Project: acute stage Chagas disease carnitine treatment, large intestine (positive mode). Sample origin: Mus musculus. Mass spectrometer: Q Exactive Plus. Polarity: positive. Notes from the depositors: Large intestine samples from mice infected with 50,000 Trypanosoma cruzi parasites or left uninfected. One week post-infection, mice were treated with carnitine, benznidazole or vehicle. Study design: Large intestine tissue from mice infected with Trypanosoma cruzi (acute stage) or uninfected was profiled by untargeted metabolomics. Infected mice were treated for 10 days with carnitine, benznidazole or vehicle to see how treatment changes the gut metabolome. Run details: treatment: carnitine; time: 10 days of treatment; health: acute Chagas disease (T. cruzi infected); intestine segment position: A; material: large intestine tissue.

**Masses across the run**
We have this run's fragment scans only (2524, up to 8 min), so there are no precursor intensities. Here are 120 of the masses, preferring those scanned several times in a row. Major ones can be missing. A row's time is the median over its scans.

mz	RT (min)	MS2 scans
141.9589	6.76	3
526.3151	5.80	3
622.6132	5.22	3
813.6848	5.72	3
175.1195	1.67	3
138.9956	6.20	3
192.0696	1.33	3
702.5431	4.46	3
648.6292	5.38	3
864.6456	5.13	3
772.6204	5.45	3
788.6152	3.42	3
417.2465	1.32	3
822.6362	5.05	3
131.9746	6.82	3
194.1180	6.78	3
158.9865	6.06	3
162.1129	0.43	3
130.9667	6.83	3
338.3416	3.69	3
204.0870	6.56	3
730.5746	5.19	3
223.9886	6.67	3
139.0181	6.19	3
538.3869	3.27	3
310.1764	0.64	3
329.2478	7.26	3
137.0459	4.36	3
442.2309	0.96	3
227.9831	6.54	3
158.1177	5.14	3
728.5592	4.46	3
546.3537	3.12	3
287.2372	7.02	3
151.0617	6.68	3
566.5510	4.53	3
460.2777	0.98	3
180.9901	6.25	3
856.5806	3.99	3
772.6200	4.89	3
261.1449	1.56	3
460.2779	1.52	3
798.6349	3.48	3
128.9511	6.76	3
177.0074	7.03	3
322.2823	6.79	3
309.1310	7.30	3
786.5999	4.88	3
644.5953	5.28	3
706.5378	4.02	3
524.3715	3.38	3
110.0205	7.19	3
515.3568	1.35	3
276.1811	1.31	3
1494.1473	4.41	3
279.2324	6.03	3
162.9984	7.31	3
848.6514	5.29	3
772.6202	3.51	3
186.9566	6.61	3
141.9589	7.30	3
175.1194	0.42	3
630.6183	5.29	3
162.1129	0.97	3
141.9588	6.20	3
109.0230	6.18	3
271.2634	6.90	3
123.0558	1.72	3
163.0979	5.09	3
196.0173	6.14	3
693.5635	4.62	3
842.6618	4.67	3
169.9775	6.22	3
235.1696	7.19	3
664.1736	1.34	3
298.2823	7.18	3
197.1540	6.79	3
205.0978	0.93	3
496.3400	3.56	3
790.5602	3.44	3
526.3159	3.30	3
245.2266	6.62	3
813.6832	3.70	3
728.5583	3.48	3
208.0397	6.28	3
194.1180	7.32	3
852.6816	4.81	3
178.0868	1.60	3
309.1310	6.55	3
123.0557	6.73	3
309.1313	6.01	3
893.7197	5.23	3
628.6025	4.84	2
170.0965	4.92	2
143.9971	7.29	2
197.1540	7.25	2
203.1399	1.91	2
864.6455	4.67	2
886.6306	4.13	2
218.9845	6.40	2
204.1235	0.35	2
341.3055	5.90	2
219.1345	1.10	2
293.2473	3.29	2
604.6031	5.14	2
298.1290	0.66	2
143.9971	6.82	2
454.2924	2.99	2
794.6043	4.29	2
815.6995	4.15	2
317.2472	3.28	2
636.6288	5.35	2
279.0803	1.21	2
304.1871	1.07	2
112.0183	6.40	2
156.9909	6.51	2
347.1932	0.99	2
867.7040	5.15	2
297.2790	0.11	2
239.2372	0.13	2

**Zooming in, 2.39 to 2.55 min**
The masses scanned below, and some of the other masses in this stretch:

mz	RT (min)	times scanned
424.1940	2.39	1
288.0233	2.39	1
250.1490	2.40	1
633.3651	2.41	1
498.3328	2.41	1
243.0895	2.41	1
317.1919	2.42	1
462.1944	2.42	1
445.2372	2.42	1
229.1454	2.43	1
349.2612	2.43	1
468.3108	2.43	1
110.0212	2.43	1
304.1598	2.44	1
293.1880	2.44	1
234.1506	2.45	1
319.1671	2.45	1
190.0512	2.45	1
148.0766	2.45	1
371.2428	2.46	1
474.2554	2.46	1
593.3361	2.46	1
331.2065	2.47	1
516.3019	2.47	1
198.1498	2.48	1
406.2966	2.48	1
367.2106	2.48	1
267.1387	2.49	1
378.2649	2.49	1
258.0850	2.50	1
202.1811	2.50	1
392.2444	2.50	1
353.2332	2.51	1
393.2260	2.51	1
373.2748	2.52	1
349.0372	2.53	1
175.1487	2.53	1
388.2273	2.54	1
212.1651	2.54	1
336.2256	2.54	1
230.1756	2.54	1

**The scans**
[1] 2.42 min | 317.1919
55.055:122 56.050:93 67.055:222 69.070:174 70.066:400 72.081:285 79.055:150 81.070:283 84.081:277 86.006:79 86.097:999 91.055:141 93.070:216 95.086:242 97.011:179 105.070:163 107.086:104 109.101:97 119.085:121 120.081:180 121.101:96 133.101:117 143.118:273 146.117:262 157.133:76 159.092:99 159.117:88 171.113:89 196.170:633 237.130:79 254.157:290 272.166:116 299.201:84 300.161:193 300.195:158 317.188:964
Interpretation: Small ions: 159.117 C12H15+, 133.101 C10H13+, 121.101 C9H13+, 119.085 C9H11+, 109.101 C8H13+, 107.086 C8H11+, 105.070 C8H9+, 95.086 C7H11+, 93.070 C7H9+, 91.055 C7H7+, 86.097 C5H12N+, 84.081 C5H10N+, 81.070 C6H9+, 79.055 C6H7+, 72.081 C4H10N+, 70.066 C4H8N+, 69.070 C5H9+, 67.055 C5H7+, 56.050 C3H6N+, 55.055 C4H7+. No confident formula. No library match.

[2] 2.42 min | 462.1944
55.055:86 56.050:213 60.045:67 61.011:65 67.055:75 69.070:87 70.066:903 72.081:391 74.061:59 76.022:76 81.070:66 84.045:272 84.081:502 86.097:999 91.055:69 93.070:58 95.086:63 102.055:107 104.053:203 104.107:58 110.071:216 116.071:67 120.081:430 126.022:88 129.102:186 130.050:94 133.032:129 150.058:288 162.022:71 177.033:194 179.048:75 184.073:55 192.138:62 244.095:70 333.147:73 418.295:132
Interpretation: Small ions: 130.050 C5H8NO3+, 120.081 C8H10N+, 116.071 C5H10NO2+, 110.071 C5H8N3+, 104.107 C5H14NO+, 102.055 C4H8NO2+, 95.086 C7H11+, 93.070 C7H9+, 91.055 C7H7+, 86.097 C5H12N+, 84.081 C5H10N+, 84.045 C4H6NO+, 81.070 C6H9+, 74.061 C3H8NO+, 72.081 C4H10N+, 70.066 C4H8N+, 69.070 C5H9+, 67.055 C5H7+, 60.045 C2H6NO+, 56.050 C3H6N+, 55.055 C4H7+. No confident formula. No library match.

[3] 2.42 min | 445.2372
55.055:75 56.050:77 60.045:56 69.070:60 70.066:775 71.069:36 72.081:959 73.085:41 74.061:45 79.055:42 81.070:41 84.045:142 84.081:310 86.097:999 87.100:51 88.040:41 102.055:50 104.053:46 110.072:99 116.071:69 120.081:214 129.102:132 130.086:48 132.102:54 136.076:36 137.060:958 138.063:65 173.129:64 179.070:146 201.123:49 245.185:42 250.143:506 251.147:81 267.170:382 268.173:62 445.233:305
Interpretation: Small ions: 120.081 C8H10N+, 116.071 C5H10NO2+, 110.072 C5H8N3+, 102.055 C4H8NO2+, 86.097 C5H12N+, 84.081 C5H10N+, 84.045 C4H6NO+, 72.081 C4H10N+, 70.066 C4H8N+, 69.070 C5H9+, 60.045 C2H6NO+, 56.050 C3H6N+, 55.055 C4H7+. Formula candidates: C21H37N2O6S+, score 0.36. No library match.

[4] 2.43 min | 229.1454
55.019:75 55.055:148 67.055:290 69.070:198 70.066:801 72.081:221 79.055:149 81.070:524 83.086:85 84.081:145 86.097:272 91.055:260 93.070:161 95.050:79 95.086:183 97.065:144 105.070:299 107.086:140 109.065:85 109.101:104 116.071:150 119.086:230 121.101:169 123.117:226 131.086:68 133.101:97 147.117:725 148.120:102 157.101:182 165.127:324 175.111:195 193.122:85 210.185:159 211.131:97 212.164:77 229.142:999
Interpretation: Formula candidates: C13H17N4+, score 0.73. If right, neutral C13H16N4, [M+H]+. Under C13H17N4+: assigned ions: 147.117 C11H15+, 133.101 C10H13+, 131.086 C10H11+, 123.117 C9H15+, 121.101 C9H13+, 119.086 C9H11+, 109.101 C8H13+, 107.086 C8H11+, 105.070 C8H9+, 95.086 C7H11+, 93.070 C7H9+, 91.055 C7H7+, 86.097 C5H12N+, 84.081 C5H10N+, 83.086 C6H11+, 81.070 C6H9+, 79.055 C6H7+, 72.081 C4H10N+, 70.066 C4H8N+, 69.070 C5H9+, 67.055 C5H7+, 55.055 C4H7+. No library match.

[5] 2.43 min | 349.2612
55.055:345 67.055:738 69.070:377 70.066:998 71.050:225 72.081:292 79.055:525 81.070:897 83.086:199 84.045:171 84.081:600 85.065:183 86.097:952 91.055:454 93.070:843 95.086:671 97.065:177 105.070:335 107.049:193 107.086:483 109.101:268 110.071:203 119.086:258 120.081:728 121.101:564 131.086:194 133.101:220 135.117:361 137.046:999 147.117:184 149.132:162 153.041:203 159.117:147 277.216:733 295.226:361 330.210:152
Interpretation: Small ions: 159.117 C12H15+, 149.132 C11H17+, 147.117 C11H15+, 135.117 C10H15+, 133.101 C10H13+, 131.086 C10H11+, 121.101 C9H13+, 120.081 C8H10N+, 119.086 C9H11+, 110.071 C5H8N3+, 109.101 C8H13+, 107.086 C8H11+, 107.049 C7H7O+, 105.070 C8H9+, 97.065 C6H9O+, 95.086 C7H11+, 93.070 C7H9+, 91.055 C7H7+, 86.097 C5H12N+, 85.065 C5H9O+, 84.081 C5H10N+, 84.045 C4H6NO+, 83.086 C6H11+, 81.070 C6H9+, 79.055 C6H7+, 72.081 C4H10N+, 71.050 C4H7O+, 70.066 C4H8N+, 69.070 C5H9+, 67.055 C5H7+, 55.055 C4H7+. No confident formula. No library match.

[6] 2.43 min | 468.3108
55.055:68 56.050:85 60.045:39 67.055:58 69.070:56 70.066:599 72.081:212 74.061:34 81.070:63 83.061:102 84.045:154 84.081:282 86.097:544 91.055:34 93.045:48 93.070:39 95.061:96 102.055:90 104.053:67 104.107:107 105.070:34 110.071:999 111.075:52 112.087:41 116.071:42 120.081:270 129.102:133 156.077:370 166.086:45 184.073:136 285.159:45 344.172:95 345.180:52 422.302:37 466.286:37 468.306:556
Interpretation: Small ions: 156.077 C6H10N3O2+, 120.081 C8H10N+, 110.071 C5H8N3+, 104.107 C5H14NO+, 102.055 C4H8NO2+, 95.061 C5H7N2+, 86.097 C5H12N+, 84.081 C5H10N+, 84.045 C4H6NO+, 83.061 C4H7N2+, 81.070 C6H9+, 72.081 C4H10N+, 70.066 C4H8N+, 69.070 C5H9+, 67.055 C5H7+, 56.050 C3H6N+, 55.055 C4H7+. No confident formula. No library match.

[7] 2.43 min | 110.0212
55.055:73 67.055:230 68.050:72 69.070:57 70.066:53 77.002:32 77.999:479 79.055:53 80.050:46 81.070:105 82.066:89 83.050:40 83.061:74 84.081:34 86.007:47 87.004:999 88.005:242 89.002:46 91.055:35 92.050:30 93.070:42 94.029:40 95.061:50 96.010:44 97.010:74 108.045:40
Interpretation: No confident formula. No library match.

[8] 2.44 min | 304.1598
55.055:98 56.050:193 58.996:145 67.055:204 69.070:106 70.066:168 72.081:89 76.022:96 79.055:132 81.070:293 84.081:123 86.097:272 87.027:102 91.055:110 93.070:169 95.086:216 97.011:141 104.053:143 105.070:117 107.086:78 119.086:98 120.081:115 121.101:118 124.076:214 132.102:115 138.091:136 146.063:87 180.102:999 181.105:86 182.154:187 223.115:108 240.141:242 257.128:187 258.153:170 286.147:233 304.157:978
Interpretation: Small ions: 107.086 C8H11+, 95.086 C7H11+, 93.070 C7H9+, 91.055 C7H7+, 86.097 C5H12N+, 84.081 C5H10N+, 81.070 C6H9+, 79.055 C6H7+, 72.081 C4H10N+, 70.066 C4H8N+, 69.070 C5H9+, 67.055 C5H7+, 56.050 C3H6N+, 55.055 C4H7+. No confident formula. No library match.

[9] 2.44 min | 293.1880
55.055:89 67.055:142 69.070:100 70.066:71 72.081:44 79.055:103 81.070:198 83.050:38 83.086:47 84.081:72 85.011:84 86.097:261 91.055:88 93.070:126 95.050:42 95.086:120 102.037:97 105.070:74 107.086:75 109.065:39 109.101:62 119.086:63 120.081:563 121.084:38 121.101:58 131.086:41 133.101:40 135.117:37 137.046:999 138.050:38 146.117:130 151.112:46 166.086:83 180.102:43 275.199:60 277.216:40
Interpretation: Tentative composition C16H25N2O3+. A better scan would help confirm this.
Peak assignments: 180.102: C10H14NO2+; 166.086: C9H12NO2+; 151.112: C10H15O+; 146.117: C7H16NO2+; 133.101: C10H13+; 131.086: C10H11+; 121.101: C9H13+; 120.081: C8H10N+; 119.086: C9H11+; 109.101: C8H13+; 107.086: C8H11+; 105.070: C8H9+; 95.086: C7H11+; 95.050: C6H7O+; 93.070: C7H9+; 91.055: C7H7+; 86.097: C5H12N+; 84.081: C5H10N+; 83.086: C6H11+; 81.070: C6H9+; 79.055: C6H7+; 72.081: C4H10N+; 70.066: C4H8N+; 69.070: C5H9+; 67.055: C5H7+; 55.055: C4H7+

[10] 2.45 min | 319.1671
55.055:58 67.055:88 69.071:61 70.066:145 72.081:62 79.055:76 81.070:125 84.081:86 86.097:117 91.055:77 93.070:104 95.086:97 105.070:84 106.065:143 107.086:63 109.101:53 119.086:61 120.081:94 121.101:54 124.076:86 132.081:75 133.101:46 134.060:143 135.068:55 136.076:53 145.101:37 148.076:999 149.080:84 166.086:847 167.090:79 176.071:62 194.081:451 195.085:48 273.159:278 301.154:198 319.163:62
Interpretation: C17H23N2O4+; most likely C17H22N2O4 as [M+H]+. No structure assigned.
Peak assignments: 319.163: C17H23N2O4+ (precursor); 273.159: C16H21N2O2+ (CH2O2 lost); 194.081: C10H12NO3+; 176.071: C10H10NO2+; 166.086: C9H12NO2+; 148.076: C9H10NO+; 136.076: C8H10NO+; 134.060: C8H8NO+; 133.101: C10H13+; 132.081: C9H10N+; 124.076: C7H10NO+; 121.101: C9H13+; 120.081: C8H10N+; 119.086: C9H11+; 109.101: C8H13+; 107.086: C8H11+; 106.065: C7H8N+; 105.070: C8H9+; 95.086: C7H11+; 93.070: C7H9+; 91.055: C7H7+; 86.097: C5H12N+; 84.081: C5H10N+; 81.070: C6H9+; 79.055: C6H7+; 72.081: C4H10N+; 70.066: C4H8N+; 69.071: C5H9+; 67.055: C5H7+; 55.055: C4H7+

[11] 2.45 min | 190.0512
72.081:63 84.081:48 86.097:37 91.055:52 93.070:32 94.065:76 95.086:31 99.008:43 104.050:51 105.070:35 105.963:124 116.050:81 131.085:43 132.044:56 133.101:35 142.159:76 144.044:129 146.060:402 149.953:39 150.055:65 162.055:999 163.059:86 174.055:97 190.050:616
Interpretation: Tentative composition C10H8NO3+.
Structure candidates for C10H7NO3 [M+H]+, most likely first: 0.38 Kynurenic acid, O=C(O)c1cc(=O)c2ccccc2[nH]1; 0.62 none of these
Peak assignments: 190.050: C10H8NO3+ (precursor); 162.055: C9H8NO2+ (CO lost); 146.060: C9H8NO+ (CO2 lost); 144.044: C9H6NO+ (CH2O2 lost); 132.044: C8H6NO+ (C2H2O2 lost); 116.050: C8H6N+ (C2H2O3 lost); 104.050: C7H6N+ (C3H2O3 lost); 99.008: C4H3O3+ (C6H5N lost); 91.055: C7H7+ (C3HNO3 lost)

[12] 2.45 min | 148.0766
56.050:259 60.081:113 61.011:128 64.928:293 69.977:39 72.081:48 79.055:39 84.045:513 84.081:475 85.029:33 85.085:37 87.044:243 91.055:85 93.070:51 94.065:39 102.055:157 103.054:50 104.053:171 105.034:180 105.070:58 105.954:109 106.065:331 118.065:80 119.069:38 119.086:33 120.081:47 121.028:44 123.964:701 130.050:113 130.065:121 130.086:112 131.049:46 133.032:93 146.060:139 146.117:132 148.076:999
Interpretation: C9H10NO+; most likely C9H9NO as [M+H]+. No structure assigned.

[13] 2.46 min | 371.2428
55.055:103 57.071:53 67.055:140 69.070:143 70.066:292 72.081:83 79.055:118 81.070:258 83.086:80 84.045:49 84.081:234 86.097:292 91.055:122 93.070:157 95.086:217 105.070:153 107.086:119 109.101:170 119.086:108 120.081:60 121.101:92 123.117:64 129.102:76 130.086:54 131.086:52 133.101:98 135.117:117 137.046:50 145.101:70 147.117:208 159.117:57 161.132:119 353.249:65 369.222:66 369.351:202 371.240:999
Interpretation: Small ions: 161.132 C12H17+, 159.117 C12H15+, 147.117 C11H15+, 145.101 C11H13+, 135.117 C10H15+, 133.101 C10H13+, 131.086 C10H11+, 123.117 C9H15+, 121.101 C9H13+, 120.081 C8H10N+, 119.086 C9H11+, 109.101 C8H13+, 107.086 C8H11+, 105.070 C8H9+, 95.086 C7H11+, 93.070 C7H9+, 91.055 C7H7+, 86.097 C5H12N+, 84.081 C5H10N+, 84.045 C4H6NO+, 83.086 C6H11+, 81.070 C6H9+, 79.055 C6H7+, 72.081 C4H10N+, 70.066 C4H8N+, 69.070 C5H9+, 67.055 C5H7+, 57.071 C4H9+, 55.055 C4H7+. No confident formula. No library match.

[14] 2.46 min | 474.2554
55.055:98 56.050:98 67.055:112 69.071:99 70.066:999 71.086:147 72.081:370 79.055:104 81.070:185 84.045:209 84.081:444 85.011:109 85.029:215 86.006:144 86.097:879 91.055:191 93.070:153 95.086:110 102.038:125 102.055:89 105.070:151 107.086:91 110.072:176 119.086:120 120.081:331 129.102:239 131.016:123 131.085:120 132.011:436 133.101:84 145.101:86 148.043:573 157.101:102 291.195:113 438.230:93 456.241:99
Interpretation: Small ions: 157.101 C12H13+, 145.101 C11H13+, 133.101 C10H13+, 131.085 C10H11+, 120.081 C8H10N+, 119.086 C9H11+, 107.086 C8H11+, 105.070 C8H9+, 102.055 C4H8NO2+, 95.086 C7H11+, 93.070 C7H9+, 91.055 C7H7+, 86.097 C5H12N+, 85.029 C4H5O2+, 84.081 C5H10N+, 84.045 C4H6NO+, 81.070 C6H9+, 79.055 C6H7+, 72.081 C4H10N+, 71.086 C5H11+, 70.066 C4H8N+, 69.071 C5H9+, 67.055 C5H7+, 56.050 C3H6N+, 55.055 C4H7+. No confident formula. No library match.

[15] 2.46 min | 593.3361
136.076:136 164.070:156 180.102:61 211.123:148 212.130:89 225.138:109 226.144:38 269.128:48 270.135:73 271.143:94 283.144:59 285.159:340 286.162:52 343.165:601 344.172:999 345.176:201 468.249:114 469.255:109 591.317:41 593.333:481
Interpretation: C33H45N4O6+; most likely C33H44N4O6 as [M+H]+. No structure assigned. Class: Tetrapyrroles and derivatives.
Structure candidates for C33H44N4O6 [M+H]+, most likely first: 0.17 CCC1=C(C)C(CC2=NC(=Cc3[nH]c(CC4NC(=O)C(C)C4CC)c(C)c3CCC(=O)O)C(CCC(=O)O)=C2C)NC1=O (in silico); 0.83 none of these
Peak assignments: 593.333: C33H45N4O6+ (precursor); 468.249: C26H34N3O5+; 344.172: C14H24N4O6+•; 343.165: C19H23N2O4+; 285.159: C17H21N2O2+; 283.144: C17H19N2O2+; 270.135: C13H20NO5+; 269.128: C16H17N2O2+; 225.138: C15H17N2+; 211.123: C14H15N2+; 180.102: C10H14NO2+; 164.070: C9H10NO2+; 136.076: C8H10NO+

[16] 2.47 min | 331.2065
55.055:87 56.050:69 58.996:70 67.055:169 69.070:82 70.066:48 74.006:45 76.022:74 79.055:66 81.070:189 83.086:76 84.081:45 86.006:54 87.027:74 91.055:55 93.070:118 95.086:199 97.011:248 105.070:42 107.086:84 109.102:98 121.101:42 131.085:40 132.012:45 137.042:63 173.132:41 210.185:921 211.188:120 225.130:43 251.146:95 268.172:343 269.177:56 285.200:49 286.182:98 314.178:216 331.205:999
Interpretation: C16H31N2O3S+; most likely C16H30N2O3S as [M+H]+. No structure assigned.
Peak assignments: 331.205: C16H31N2O3S+ (precursor); 314.178: C16H28NO3S+ (NH3 lost); 285.200: C15H29N2OS+ (CH2O2 lost); 268.172: C15H26NOS+ (CH5NO2 lost); 251.146: C15H23OS+; 210.185: C13H24NO+; 173.132: C13H17+; 137.042: C8H9S+; 132.012: C4H6NO2S+; 131.085: C10H11+; 121.101: C9H13+; 109.102: C8H13+; 107.086: C8H11+; 105.070: C8H9+; 97.011: C5H5S+; 95.086: C7H11+; 93.070: C7H9+; 91.055: C7H7+; 87.027: C4H7S+; 86.006: C3H4NS+; 84.081: C5H10N+; 83.086: C6H11+; 81.070: C6H9+; 79.055: C6H7+; 76.022: C2H6NS+; 74.006: C2H4NS+; 70.066: C4H8N+; 69.070: C5H9+; 67.055: C5H7+; 58.996: C2H3S+; 56.050: C3H6N+; 55.055: C4H7+

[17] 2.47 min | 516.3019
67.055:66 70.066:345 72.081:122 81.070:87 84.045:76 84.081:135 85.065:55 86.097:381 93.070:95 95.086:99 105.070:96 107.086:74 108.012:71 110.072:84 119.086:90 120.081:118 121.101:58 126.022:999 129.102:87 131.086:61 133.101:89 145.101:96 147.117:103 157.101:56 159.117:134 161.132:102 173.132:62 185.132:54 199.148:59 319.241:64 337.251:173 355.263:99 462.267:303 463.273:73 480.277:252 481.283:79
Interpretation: C26H46NO7S+; most likely C26H45NO7S as [M+H]+. No structure assigned. Class: Steroids and steroid derivatives.
Structure candidates for C26H45NO7S [M+H]+, most likely first: 0.08 CC(CCC(=O)NCCS(=O)(=O)O)C1CCC2C3(O)CCC4CC(O)CCC4(C)C3CC(O)C12C; 0.03 taurohyocholic acid, CC(CCC(=O)NCCS(=O)(=O)O)C1CCC2C3C(O)C(O)C4CC(O)CCC4(C)C3CCC12C; 0.89 none of these
Peak assignments: 480.277: C26H42NO5S+ (2 H2O lost); 462.267: C26H40NO4S+ (3 H2O lost); 355.263: C24H35O2+; 319.241: C24H31+; 199.148: C15H19+; 185.132: C14H17+; 173.132: C13H17+; 161.132: C12H17+; 159.117: C12H15+; 157.101: C12H13+; 147.117: C11H15+; 145.101: C11H13+; 133.101: C10H13+; 131.086: C10H11+; 126.022: C2H8NO3S+; 121.101: C9H13+; 120.081: C8H10N+; 119.086: C9H11+; 108.012: C2H6NO2S+; 107.086: C8H11+; 105.070: C8H9+; 95.086: C7H11+; 93.070: C7H9+; 86.097: C5H12N+; 85.065: C5H9O+; 84.081: C5H10N+; 84.045: C4H6NO+; 81.070: C6H9+; 72.081: C4H10N+; 70.066: C4H8N+; 67.055: C5H7+

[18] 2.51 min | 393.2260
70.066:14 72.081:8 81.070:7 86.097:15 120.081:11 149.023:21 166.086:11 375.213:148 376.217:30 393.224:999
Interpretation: [M+Na]+ of C20H34O6; best candidate, uncertain: 6-keto-PGF1a, CCCCCC(O)C=CC1C(O)CC(O)C1CC(=O)CCCCC(=O)O.
Structure candidates for C20H34O6 [M+Na]+, most likely first: 0.70 6-keto-PGF1a, CCCCCC(O)C=CC1C(O)CC(O)C1CC(=O)CCCCC(=O)O; 0.05 grayanotoxin III, CC1(O)CC23CC(O)C4(O)C(CC(O)C4(C)C)C(C)(O)C2CCC1C3O; 0.04 CC1(O)CC23CC1CCC2C(C)(O)C1CC(O)C(C)(C)C1(O)C(O)C3O; 0.03 Kalmanol, CC1(O)CC2(O)CC(O)C3(O)C(CC(O)C3(C)C)C(C)(O)C3CCC1C32; 0.18 none of these
Peak assignments: 393.224: C20H34NaO6+ (precursor); 375.213: C20H32NaO5+ (H2O lost); 149.023: C8H5O3+; 81.070: C6H9+

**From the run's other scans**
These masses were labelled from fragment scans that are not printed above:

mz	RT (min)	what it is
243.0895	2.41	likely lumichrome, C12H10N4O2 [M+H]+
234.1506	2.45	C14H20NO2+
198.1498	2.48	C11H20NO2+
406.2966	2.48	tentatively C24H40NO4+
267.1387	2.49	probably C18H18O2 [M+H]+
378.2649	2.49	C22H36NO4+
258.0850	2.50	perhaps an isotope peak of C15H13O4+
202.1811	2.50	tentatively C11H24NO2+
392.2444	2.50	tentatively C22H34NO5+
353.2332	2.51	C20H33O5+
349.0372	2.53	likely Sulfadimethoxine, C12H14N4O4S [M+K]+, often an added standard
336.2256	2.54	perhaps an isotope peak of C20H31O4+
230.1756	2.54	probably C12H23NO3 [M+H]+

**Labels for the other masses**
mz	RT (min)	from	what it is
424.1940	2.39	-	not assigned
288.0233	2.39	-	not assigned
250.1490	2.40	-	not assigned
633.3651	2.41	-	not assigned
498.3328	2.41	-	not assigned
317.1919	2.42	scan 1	not assigned
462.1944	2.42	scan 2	not assigned
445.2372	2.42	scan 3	not assigned
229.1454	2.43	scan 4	not assigned
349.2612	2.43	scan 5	not assigned
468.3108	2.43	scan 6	not assigned
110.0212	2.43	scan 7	not assigned
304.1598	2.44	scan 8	not assigned
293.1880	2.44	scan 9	tentatively C16H25N2O3+
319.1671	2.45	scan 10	probably C17H22N2O4 [M+H]+
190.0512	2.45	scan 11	tentatively C10H8NO3+
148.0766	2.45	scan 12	probably C9H9NO [M+H]+
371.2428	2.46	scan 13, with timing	probably [M+H]+ of the molecule that gives 393.2260 (tentatively 6-keto-PGF1a)
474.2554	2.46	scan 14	not assigned
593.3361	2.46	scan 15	probably C33H44N4O6 [M+H]+
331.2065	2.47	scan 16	probably C16H30N2O3S [M+H]+
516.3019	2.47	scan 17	probably C26H45NO7S [M+H]+
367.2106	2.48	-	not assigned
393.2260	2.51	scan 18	tentatively 6-keto-PGF1a, C20H34O6 [M+Na]+
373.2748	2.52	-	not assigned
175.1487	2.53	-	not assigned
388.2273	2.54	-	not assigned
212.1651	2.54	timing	probably [M+H-H2O]+ of the molecule that gives 230.1756 (C12H23NO3)

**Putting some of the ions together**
- At 2.51 min, 2 masses probably come from one molecule, tentatively 6-keto-PGF1a (C20H34O6): 393.2260 [M+Na]+ and 371.2428 [M+H]+.
- At 2.54 min, 2 masses probably come from one molecule, C12H23NO3: 230.1756 [M+H]+ and 212.1651 [M+H-H2O]+.